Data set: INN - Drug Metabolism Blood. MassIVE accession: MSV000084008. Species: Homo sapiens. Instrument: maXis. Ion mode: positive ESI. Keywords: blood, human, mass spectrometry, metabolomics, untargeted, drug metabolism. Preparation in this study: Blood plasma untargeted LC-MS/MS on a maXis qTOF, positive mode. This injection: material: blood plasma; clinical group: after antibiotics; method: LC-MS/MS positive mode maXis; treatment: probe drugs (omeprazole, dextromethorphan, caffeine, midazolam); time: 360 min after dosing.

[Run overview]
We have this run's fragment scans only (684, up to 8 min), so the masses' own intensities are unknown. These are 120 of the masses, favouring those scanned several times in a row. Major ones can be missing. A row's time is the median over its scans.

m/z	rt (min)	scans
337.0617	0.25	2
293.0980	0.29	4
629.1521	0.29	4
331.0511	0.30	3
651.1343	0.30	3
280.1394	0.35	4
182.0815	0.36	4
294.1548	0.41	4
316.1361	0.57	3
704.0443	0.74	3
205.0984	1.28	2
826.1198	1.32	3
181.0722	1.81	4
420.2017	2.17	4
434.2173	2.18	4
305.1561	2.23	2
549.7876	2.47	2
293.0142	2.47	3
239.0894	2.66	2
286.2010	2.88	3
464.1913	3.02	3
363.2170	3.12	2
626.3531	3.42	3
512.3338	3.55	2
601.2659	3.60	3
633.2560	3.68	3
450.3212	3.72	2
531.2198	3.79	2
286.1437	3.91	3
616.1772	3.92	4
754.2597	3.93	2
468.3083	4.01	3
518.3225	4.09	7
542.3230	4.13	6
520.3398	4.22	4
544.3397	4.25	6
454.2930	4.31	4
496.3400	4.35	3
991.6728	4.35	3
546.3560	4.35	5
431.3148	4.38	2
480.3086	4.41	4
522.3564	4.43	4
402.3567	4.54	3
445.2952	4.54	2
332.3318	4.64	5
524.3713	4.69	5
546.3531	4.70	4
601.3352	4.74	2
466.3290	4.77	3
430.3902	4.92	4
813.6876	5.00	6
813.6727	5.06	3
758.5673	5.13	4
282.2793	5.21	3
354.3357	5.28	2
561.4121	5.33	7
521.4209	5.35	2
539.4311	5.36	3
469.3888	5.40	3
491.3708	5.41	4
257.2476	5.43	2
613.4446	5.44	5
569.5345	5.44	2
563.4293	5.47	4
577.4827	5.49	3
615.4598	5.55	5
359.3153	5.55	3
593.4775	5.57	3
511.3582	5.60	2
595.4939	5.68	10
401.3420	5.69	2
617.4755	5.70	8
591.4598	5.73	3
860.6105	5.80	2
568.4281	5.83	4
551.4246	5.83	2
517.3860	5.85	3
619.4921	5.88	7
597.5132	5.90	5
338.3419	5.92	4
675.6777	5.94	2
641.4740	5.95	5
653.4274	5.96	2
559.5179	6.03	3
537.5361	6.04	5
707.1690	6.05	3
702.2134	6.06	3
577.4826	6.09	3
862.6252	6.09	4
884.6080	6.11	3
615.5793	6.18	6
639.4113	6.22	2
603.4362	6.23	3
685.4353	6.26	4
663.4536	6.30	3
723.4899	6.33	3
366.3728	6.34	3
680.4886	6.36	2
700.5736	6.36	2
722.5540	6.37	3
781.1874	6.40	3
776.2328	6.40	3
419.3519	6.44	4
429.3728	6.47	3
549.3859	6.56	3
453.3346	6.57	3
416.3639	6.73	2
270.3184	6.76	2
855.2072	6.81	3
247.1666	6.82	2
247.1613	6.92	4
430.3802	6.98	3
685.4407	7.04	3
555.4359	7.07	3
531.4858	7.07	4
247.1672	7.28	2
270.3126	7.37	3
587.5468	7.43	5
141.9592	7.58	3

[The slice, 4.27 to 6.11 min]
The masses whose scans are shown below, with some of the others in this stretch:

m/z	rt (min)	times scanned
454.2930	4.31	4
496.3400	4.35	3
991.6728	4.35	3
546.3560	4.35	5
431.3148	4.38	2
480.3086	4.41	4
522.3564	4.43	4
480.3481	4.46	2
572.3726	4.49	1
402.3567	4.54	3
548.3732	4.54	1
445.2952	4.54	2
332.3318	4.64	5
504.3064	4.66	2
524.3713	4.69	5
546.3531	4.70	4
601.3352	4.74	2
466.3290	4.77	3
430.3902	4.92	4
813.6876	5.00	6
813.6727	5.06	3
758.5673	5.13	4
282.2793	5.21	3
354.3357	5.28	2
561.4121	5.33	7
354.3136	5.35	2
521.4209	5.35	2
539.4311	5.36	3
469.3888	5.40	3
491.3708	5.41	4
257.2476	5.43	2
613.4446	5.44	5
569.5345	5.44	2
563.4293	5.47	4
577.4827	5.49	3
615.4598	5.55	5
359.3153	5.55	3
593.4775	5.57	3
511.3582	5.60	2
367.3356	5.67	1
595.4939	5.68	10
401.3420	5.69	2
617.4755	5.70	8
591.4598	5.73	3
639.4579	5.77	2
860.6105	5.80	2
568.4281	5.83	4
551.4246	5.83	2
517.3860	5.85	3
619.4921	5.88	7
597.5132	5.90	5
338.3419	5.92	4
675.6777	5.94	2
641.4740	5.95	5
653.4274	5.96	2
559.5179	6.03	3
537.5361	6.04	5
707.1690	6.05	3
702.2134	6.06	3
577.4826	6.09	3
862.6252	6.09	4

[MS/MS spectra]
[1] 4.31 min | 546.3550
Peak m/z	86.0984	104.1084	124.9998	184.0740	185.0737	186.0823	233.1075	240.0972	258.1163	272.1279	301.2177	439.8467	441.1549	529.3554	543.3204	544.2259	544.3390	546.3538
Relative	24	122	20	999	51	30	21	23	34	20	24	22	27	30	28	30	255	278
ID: Fragments are those of a lysophosphatidylcholine. Mass fits LPC 20:3, C28H52NO7P, as [M+H]+.
Annotated peaks: 184.0740 = C5H15NO4P+ | 546.3538 = precursor

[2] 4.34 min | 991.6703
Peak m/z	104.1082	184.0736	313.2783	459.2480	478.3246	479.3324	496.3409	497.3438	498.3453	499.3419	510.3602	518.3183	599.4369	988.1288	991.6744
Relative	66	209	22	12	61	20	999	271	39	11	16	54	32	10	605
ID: Composition C48H101N2O14P2+; not identified further. Class: Glycerophospholipids.
Annotated peaks: 184.0736 = C5H15NO4P+ | 991.6744 = precursor

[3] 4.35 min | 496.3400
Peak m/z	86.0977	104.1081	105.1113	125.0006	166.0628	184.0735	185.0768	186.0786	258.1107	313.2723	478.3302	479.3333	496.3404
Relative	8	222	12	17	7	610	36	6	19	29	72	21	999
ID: Fragments are those of a lysophosphatidylcholine. Mass fits LPC 16:0, C24H50NO7P, as [M+H]+. Branching and the place of the chain on the backbone are not determined.
Annotated peaks: 184.0735 = C5H15NO4P+ | 478.3302 = C24H49NO6P+ (loss of H2O) | 496.3404 = precursor

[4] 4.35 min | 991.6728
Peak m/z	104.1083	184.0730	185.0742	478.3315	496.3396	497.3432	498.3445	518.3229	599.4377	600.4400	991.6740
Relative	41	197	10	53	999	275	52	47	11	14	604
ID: Comes out with scan 3, and together they fit one molecule, C24H50NO7P, as [M+H]+ there and [2M+H]+ here. The ion is then C48H101N2O14P2+.
Annotated peaks: 184.0730 = C5H15NO4P+ | 478.3315 = C31H44NO3+ | 496.3396 = C24H51NO7P+ | 991.6740 = precursor

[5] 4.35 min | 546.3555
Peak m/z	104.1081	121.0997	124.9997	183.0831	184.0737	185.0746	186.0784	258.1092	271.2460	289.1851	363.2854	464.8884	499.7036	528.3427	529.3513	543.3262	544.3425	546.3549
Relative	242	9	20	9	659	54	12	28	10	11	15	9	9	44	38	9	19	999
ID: lysophosphatidylcholine; LPC 20:3; C28H52NO7P; [M+H]+.
Annotated peaks: 184.0737 = C5H15NO4P+ | 258.1092 = C8H21NO6P+ | 546.3549 = precursor

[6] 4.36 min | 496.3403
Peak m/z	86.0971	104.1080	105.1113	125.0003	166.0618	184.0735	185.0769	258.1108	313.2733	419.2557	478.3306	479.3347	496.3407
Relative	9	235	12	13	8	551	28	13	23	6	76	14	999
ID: Lipid: LPC 16:0 (C24H50NO7P, [M+H]+).
Annotated peaks: 104.1080 = C5H14NO+ | 184.0735 = C5H15NO4P+ | 313.2733 = C19H37O3+ (loss of C5H14NO4P) | 478.3306 = C24H49NO6P+ (loss of H2O) | 496.3407 = precursor

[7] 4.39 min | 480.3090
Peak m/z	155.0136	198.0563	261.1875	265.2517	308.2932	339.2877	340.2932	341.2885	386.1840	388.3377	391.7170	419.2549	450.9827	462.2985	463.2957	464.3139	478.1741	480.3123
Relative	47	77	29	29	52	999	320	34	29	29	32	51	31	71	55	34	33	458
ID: LPE 18:1, C23H46NO7P, [M+H]+; lysophosphatidylethanolamine by its class-specific fragments.
Annotated peaks: 419.2549 = C21H40O6P+ (loss of C2H7NO) | 462.2985 = C23H45NO6P+ (loss of H2O) | 480.3123 = precursor

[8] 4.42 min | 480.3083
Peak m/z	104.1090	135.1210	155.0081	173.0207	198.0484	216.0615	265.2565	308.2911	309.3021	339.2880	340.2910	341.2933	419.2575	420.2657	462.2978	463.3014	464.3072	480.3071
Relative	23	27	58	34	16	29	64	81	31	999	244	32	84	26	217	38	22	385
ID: Lipid: LPE 18:1 (C23H46NO7P, [M+H]+).
Annotated peaks: 462.2978 = C23H45NO6P+ (loss of H2O) | 480.3071 = precursor

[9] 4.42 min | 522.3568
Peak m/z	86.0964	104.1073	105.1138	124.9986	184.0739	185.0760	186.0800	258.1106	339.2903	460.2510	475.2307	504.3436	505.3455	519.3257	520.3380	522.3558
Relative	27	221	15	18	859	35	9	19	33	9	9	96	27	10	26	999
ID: LPC 18:1, C26H52NO7P, [M+H]+; lysophosphatidylcholine by its class-specific fragments. Double-bond position and branching are not determined.
Annotated peaks: 104.1073 = C5H14NO+ | 184.0739 = C5H15NO4P+ | 504.3436 = C26H51NO6P+ (loss of H2O) | 522.3558 = precursor

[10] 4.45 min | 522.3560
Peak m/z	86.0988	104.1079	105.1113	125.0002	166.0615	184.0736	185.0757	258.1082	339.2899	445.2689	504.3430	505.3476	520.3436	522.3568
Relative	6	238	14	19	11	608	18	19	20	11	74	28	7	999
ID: Fragments are those of a lysophosphatidylcholine. Mass fits LPC 18:1, C26H52NO7P, as [M+H]+.
Annotated peaks: 104.1079 = C5H14NO+ | 184.0736 = C5H15NO4P+ | 522.3568 = precursor

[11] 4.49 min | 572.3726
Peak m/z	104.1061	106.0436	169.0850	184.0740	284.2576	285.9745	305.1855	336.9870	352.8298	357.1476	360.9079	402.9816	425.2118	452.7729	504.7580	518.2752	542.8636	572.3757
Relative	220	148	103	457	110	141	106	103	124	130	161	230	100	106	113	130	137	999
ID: lysophosphatidylcholine; LPC 22:4; C30H54NO7P; [M+H]+.
Annotated peaks: 104.1061 = C5H14NO+ | 169.0850 = C9H13O3+ | 184.0740 = C5H15NO4P+ | 284.2576 = C17H34NO2+ | 572.3757 = precursor

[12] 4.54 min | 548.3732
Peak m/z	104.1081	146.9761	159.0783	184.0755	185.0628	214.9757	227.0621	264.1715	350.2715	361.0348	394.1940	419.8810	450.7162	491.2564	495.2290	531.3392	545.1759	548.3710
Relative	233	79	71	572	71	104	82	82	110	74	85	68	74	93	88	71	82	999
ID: Tentative composition C28H55NO7P+. This scan alone may not settle the call.

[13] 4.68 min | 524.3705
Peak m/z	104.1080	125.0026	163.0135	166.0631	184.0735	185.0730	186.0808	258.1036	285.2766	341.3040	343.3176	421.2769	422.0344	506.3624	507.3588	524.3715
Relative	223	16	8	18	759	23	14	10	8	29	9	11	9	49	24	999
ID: Lipid: LPC 18:0 (C26H54NO7P, [M+H]+). The spectrum gives chain length, not branching or attachment site.
Annotated peaks: 104.1080 = C5H14NO+ | 184.0735 = C5H15NO4P+ | 506.3624 = C26H53NO6P+ (loss of H2O) | 524.3715 = precursor

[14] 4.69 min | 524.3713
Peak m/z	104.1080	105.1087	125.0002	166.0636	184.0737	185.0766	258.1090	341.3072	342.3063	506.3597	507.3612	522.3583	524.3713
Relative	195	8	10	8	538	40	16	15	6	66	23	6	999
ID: Level 3: LPC 18:0 | C26H54NO7P | [M+H]+. The spectrum gives chain length, not branching or attachment site.
Annotated peaks: 104.1080 = C5H14NO+ | 184.0737 = C5H15NO4P+ | 506.3597 = C26H53NO6P+ (loss of H2O) | 524.3713 = precursor

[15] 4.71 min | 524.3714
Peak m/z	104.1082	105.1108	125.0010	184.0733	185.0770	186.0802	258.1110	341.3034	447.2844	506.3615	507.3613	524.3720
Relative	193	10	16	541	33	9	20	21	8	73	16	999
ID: Fragments are those of a lysophosphatidylcholine. Mass fits LPC 18:0, C26H54NO7P, as [M+H]+. Branching and the place of the chain on the backbone are not determined.
Annotated peaks: 184.0733 = C5H15NO4P+ | 506.3615 = C26H53NO6P+ (loss of H2O) | 524.3720 = precursor

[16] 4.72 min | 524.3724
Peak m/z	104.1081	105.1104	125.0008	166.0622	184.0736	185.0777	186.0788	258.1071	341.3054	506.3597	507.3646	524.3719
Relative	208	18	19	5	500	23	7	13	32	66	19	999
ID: Fragments are those of a lysophosphatidylcholine. Mass fits LPC 18:0, C26H54NO7P, as [M+H]+.
Annotated peaks: 184.0736 = C5H15NO4P+ | 341.3054 = C21H41O3+ (loss of C5H14NO4P) | 506.3597 = C26H53NO6P+ (loss of H2O) | 524.3719 = precursor

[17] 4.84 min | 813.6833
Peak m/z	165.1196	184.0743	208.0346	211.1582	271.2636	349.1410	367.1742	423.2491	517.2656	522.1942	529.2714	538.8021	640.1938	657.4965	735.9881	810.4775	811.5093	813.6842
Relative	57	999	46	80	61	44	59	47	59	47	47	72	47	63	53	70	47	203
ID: Fragments are those of a sphingomyelin. Mass fits SM 42:2;O2, C47H93N2O6P, as [M+H]+.
Annotated peaks: 184.0743 = C5H15NO4P+ | 271.2636 = C17H35O2+ | 657.4965 = C36H70N2O6P+ (loss of C11H24) | 813.6842 = precursor

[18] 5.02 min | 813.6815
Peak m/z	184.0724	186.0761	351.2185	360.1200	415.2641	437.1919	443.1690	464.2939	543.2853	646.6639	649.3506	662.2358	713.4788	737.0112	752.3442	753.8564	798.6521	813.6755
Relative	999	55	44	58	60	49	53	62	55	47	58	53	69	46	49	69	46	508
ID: Fragments are those of a sphingomyelin. Mass fits SM 42:2;O2, C47H93N2O6P, as [M+H]+.
Annotated peaks: 184.0724 = C5H15NO4P+ | 813.6755 = precursor

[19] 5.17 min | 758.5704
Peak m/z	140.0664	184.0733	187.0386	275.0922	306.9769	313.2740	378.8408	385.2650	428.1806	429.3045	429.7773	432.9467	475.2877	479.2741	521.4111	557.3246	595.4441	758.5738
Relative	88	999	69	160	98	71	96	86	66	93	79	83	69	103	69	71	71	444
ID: phosphatidylcholine; PC 34:2; C42H80NO8P; [M+H]+.
Annotated peaks: 184.0733 = C5H15NO4P+ | 187.0386 = C11H7O3+ | 275.0922 = C15H15O5+ | 313.2740 = C19H37O3+ | 521.4111 = C32H58O3P+ | 758.5738 = precursor

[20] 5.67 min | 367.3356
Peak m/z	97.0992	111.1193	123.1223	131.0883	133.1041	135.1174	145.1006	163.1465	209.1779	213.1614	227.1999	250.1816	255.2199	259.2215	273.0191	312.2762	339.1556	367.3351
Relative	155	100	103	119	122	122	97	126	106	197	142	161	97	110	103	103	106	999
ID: Tentative composition C27H43+. Some main peaks are unassigned, so the spectrum may be mixed.

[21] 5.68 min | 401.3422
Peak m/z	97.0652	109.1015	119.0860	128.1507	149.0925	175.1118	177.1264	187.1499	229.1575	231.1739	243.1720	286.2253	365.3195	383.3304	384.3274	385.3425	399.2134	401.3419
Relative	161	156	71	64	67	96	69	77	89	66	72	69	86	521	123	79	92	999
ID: Composition C27H45O2+; not identified further. Class: Steroids and steroid derivatives.
Chance of each structure for C27H44O2 [M+H]+: 0.35 alfacalcidol, C=C1C(=CC=C2CCCC3(C)C2CCC3C(C)CCCC(C)C)CC(O)CC1O | 0.09 7-alpha-hydroxy-4-cholesten-3-one, CC(C)CCCC(C)C1CCC2C3C(O)CC4=CC(=O)CCC4(C)C3CCC12C | 0.06 cholesta-5,7-dien-3beta,25-diol, CC(CCCC(C)(C)O)C1CCC2C3=CC=C4CC(O)CCC4(C)C3CCC21C | 0.50 none of these
Annotated peaks: 97.0652 = C6H9O+ | 109.1015 = C8H13+ | 119.0860 = C9H11+ | 175.1118 = C12H15O+ | 177.1264 = C12H17O+ | 231.1739 = C16H23O+ (loss of C11H22O) | 365.3195 = C27H41+ (loss of 2 H2O) | 383.3304 = C27H43O+ (loss of H2O) | 401.3419 = precursor

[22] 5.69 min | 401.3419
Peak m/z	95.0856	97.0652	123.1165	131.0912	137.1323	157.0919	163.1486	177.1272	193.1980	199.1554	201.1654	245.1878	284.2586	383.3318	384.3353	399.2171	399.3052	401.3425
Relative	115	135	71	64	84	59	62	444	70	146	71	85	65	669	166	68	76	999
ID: Ion C27H45O2+, likely [M+H]+ of C27H44O2; structure open. Class: Steroids and steroid derivatives.
Chance of each structure for C27H44O2 [M+H]+: 0.38 7-alpha-hydroxy-4-cholesten-3-one, CC(C)CCCC(C)C1CCC2C3C(O)CC4=CC(=O)CCC4(C)C3CCC12C | 0.07 CC(CO)CCCC(C)C1CCC2C3C(=O)C=C4CCCCC4(C)C3CCC12C | 0.05 CC(C)CCCC(C)C1CC2OC23C2CC=C4CC(O)CCC4(C)C2CCC13C | 0.50 none of these
Annotated peaks: 95.0856 = C7H11+ | 97.0652 = C6H9O+ | 123.1165 = C9H15+ | 137.1323 = C10H17+ | 163.1486 = C12H19+ | 177.1272 = C12H17O+ | 383.3318 = C27H43O+ (loss of H2O) | 401.3425 = precursor

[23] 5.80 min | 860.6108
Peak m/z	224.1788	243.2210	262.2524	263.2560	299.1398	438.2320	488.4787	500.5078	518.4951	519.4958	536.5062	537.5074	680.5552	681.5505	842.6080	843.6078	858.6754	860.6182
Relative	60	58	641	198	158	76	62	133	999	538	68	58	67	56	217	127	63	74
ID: Ion C46H86NO13+, likely [M+H]+ of C46H85NO13; structure open. Class: Sphingolipids.
Annotated peaks: 262.2524 = C18H32N+ | 438.2320 = C19H36NO10+ | 518.4951 = C34H64NO2+ | 681.5505 = C37H77O10+ (loss of C9H9NO3) | 843.6078 = C46H85NO12+• | 860.6182 = precursor

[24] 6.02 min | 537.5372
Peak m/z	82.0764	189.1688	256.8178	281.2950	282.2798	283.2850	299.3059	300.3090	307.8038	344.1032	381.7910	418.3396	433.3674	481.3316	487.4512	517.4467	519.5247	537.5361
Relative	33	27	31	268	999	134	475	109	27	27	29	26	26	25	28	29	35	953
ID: [M+H]+ of C34H68N2O2; a weak lead is N-[2-(hexadecanoylamino)ethyl]hexadecanamide, CCCCCCCCCCCCCCCC(=O)NCCNC(=O)CCCCCCCCCCCCCCC or something close to it. Class: Fatty Acyls. This scan alone may not settle the call.
Annotated peaks: 281.2950 = C18H37N2+ | 282.2798 = C18H36NO+ | 299.3059 = C18H39N2O+ | 537.5361 = precursor

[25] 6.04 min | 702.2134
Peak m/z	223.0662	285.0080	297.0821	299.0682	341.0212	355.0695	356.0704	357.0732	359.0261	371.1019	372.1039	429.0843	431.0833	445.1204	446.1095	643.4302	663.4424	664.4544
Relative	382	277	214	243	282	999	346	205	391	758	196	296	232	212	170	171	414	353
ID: Reads as siloxane background ion. This scan alone may not settle the call.

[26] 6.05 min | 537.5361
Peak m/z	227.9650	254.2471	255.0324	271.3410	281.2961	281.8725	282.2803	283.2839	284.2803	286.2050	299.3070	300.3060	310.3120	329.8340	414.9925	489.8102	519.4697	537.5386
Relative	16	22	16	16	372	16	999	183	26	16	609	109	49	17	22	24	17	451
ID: Composition C34H69N2O2+; not identified further.

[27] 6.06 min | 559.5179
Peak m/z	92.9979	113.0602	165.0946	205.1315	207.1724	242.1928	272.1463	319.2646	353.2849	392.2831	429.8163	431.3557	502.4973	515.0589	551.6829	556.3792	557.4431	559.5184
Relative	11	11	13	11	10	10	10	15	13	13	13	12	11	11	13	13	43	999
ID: Appears at about the same time as scan 24, and together they fit one molecule, C34H68N2O2, as [M+H]+ there and [M+Na]+ here. The ion is then C34H68N2NaO2+.

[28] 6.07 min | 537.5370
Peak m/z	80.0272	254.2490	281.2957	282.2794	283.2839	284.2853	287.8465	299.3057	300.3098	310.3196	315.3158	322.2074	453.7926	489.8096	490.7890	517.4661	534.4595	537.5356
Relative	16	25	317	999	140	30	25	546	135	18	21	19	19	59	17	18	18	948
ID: [M+H]+ of C34H68N2O2; a weak lead is N-[2-(hexadecanoylamino)ethyl]hexadecanamide, CCCCCCCCCCCCCCCC(=O)NCCNC(=O)CCCCCCCCCCCCCCC or something close to it. Class: Fatty Acyls. This scan alone may not settle the call.
Annotated peaks: 281.2957 = C18H37N2+ | 282.2794 = C18H36NO+ | 299.3057 = C18H39N2O+ | 537.5356 = precursor

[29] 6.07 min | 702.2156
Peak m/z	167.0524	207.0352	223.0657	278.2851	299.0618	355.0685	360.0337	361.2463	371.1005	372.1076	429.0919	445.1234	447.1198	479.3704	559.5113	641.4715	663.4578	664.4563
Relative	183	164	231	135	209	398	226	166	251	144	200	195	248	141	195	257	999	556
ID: Reads as siloxane background ion. This scan alone may not settle the call.

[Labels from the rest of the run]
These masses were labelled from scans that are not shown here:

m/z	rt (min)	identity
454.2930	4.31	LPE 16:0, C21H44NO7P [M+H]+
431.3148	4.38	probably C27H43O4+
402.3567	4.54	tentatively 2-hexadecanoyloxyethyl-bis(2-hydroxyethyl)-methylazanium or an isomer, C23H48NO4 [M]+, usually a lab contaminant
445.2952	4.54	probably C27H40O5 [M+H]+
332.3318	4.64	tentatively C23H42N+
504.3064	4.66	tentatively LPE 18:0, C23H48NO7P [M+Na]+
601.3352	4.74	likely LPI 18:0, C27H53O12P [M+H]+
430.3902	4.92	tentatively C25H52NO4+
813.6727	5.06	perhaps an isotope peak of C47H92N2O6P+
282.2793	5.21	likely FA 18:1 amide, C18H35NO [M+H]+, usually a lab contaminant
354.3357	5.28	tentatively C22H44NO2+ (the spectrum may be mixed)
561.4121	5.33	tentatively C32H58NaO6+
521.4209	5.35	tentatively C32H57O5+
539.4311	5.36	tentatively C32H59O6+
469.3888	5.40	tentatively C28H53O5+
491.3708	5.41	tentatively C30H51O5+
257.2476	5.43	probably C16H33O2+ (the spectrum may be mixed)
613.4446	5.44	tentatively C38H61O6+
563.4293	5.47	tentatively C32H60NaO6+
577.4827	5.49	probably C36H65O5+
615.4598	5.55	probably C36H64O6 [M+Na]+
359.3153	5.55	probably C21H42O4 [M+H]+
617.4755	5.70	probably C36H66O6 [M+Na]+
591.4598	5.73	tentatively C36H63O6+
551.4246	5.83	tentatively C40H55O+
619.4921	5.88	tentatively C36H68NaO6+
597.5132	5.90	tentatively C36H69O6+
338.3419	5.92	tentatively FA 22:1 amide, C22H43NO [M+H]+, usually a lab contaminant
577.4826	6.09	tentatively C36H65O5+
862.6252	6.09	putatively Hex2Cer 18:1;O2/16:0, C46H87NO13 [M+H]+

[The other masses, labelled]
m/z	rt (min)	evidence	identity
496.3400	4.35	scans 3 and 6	LPC 16:0, C24H50NO7P [M+H]+
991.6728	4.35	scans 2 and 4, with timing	probably [2M+H]+ of the molecule that gives 496.3400 (LPC 16:0)
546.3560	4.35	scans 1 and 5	LPC 20:3, C28H52NO7P [M+H]+
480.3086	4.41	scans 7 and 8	LPE 18:1, C23H46NO7P [M+H]+
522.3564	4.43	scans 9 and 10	LPC 18:1, C26H52NO7P [M+H]+
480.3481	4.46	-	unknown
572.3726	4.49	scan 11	LPC 22:4, C30H54NO7P [M+H]+
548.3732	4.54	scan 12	tentatively C28H55NO7P+
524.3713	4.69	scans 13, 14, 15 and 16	LPC 18:0, C26H54NO7P [M+H]+
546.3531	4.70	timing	probably [M+Na]+ of the molecule that gives 524.3713 (LPC 18:0)
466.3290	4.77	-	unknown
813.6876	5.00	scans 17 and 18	SM 42:2;O2, C47H93N2O6P [M+H]+
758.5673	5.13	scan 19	PC 34:2, C42H80NO8P [M+H]+
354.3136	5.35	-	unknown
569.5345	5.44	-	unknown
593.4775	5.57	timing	probably [M+H]+ of the molecule that gives 615.4598 (C36H64O6)
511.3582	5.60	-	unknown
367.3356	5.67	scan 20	tentatively C27H43+ (the spectrum may be mixed)
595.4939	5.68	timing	probably [M+H]+ of the molecule that gives 617.4755 (C36H66O6)
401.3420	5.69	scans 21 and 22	probably C27H44O2 [M+H]+
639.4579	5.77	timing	probably [M+2Na-H]+ of the molecule that gives 617.4755 (C36H66O6)
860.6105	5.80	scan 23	probably C46H85NO13 [M+H]+
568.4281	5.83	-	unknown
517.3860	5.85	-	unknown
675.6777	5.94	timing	probably [2M+H]+ of the molecule that gives 338.3419 (tentatively FA 22:1 amide), usually a lab contaminant
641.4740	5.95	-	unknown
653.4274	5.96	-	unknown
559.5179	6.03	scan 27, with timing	probably [M+Na]+ of the molecule that gives 537.5361 (tentatively N-[2-(hexadecanoylamino)ethyl]hexadecanamide or an isomer), usually a lab contaminant
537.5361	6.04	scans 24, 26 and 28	tentatively N-[2-(hexadecanoylamino)ethyl]hexadecanamide or an isomer, C34H68N2O2 [M+H]+, usually a lab contaminant
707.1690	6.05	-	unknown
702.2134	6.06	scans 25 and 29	probably a siloxane background ion

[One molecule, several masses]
- At 4.35 min, 2 masses probably come from one molecule, LPC 16:0 (C24H50NO7P): 496.3400 [M+H]+ and 991.6728 [2M+H]+.
- At 4.69 min, 2 masses probably come from one molecule, LPC 18:0 (C26H54NO7P): 524.3713 [M+H]+ and 546.3531 [M+Na]+.
- At 5.55 min, 2 masses probably come from one molecule, C36H64O6: 615.4598 [M+Na]+ and 593.4775 [M+H]+.
- At 5.70 min, 3 masses probably come from one molecule, C36H66O6: 617.4755 [M+Na]+, 595.4939 [M+H]+ and 639.4579 [M+2Na-H]+.
- At 5.92 min, 2 masses probably come from one molecule, tentatively FA 22:1 amide (C22H43NO), usually a lab contaminant: 338.3419 [M+H]+ and 675.6777 [2M+H]+.
- At 6.04 min, 2 masses probably come from one molecule, tentatively N-[2-(hexadecanoylamino)ethyl]hexadecanamide or an isomer (C34H68N2O2), usually a lab contaminant: 537.5361 [M+H]+ and 559.5179 [M+Na]+.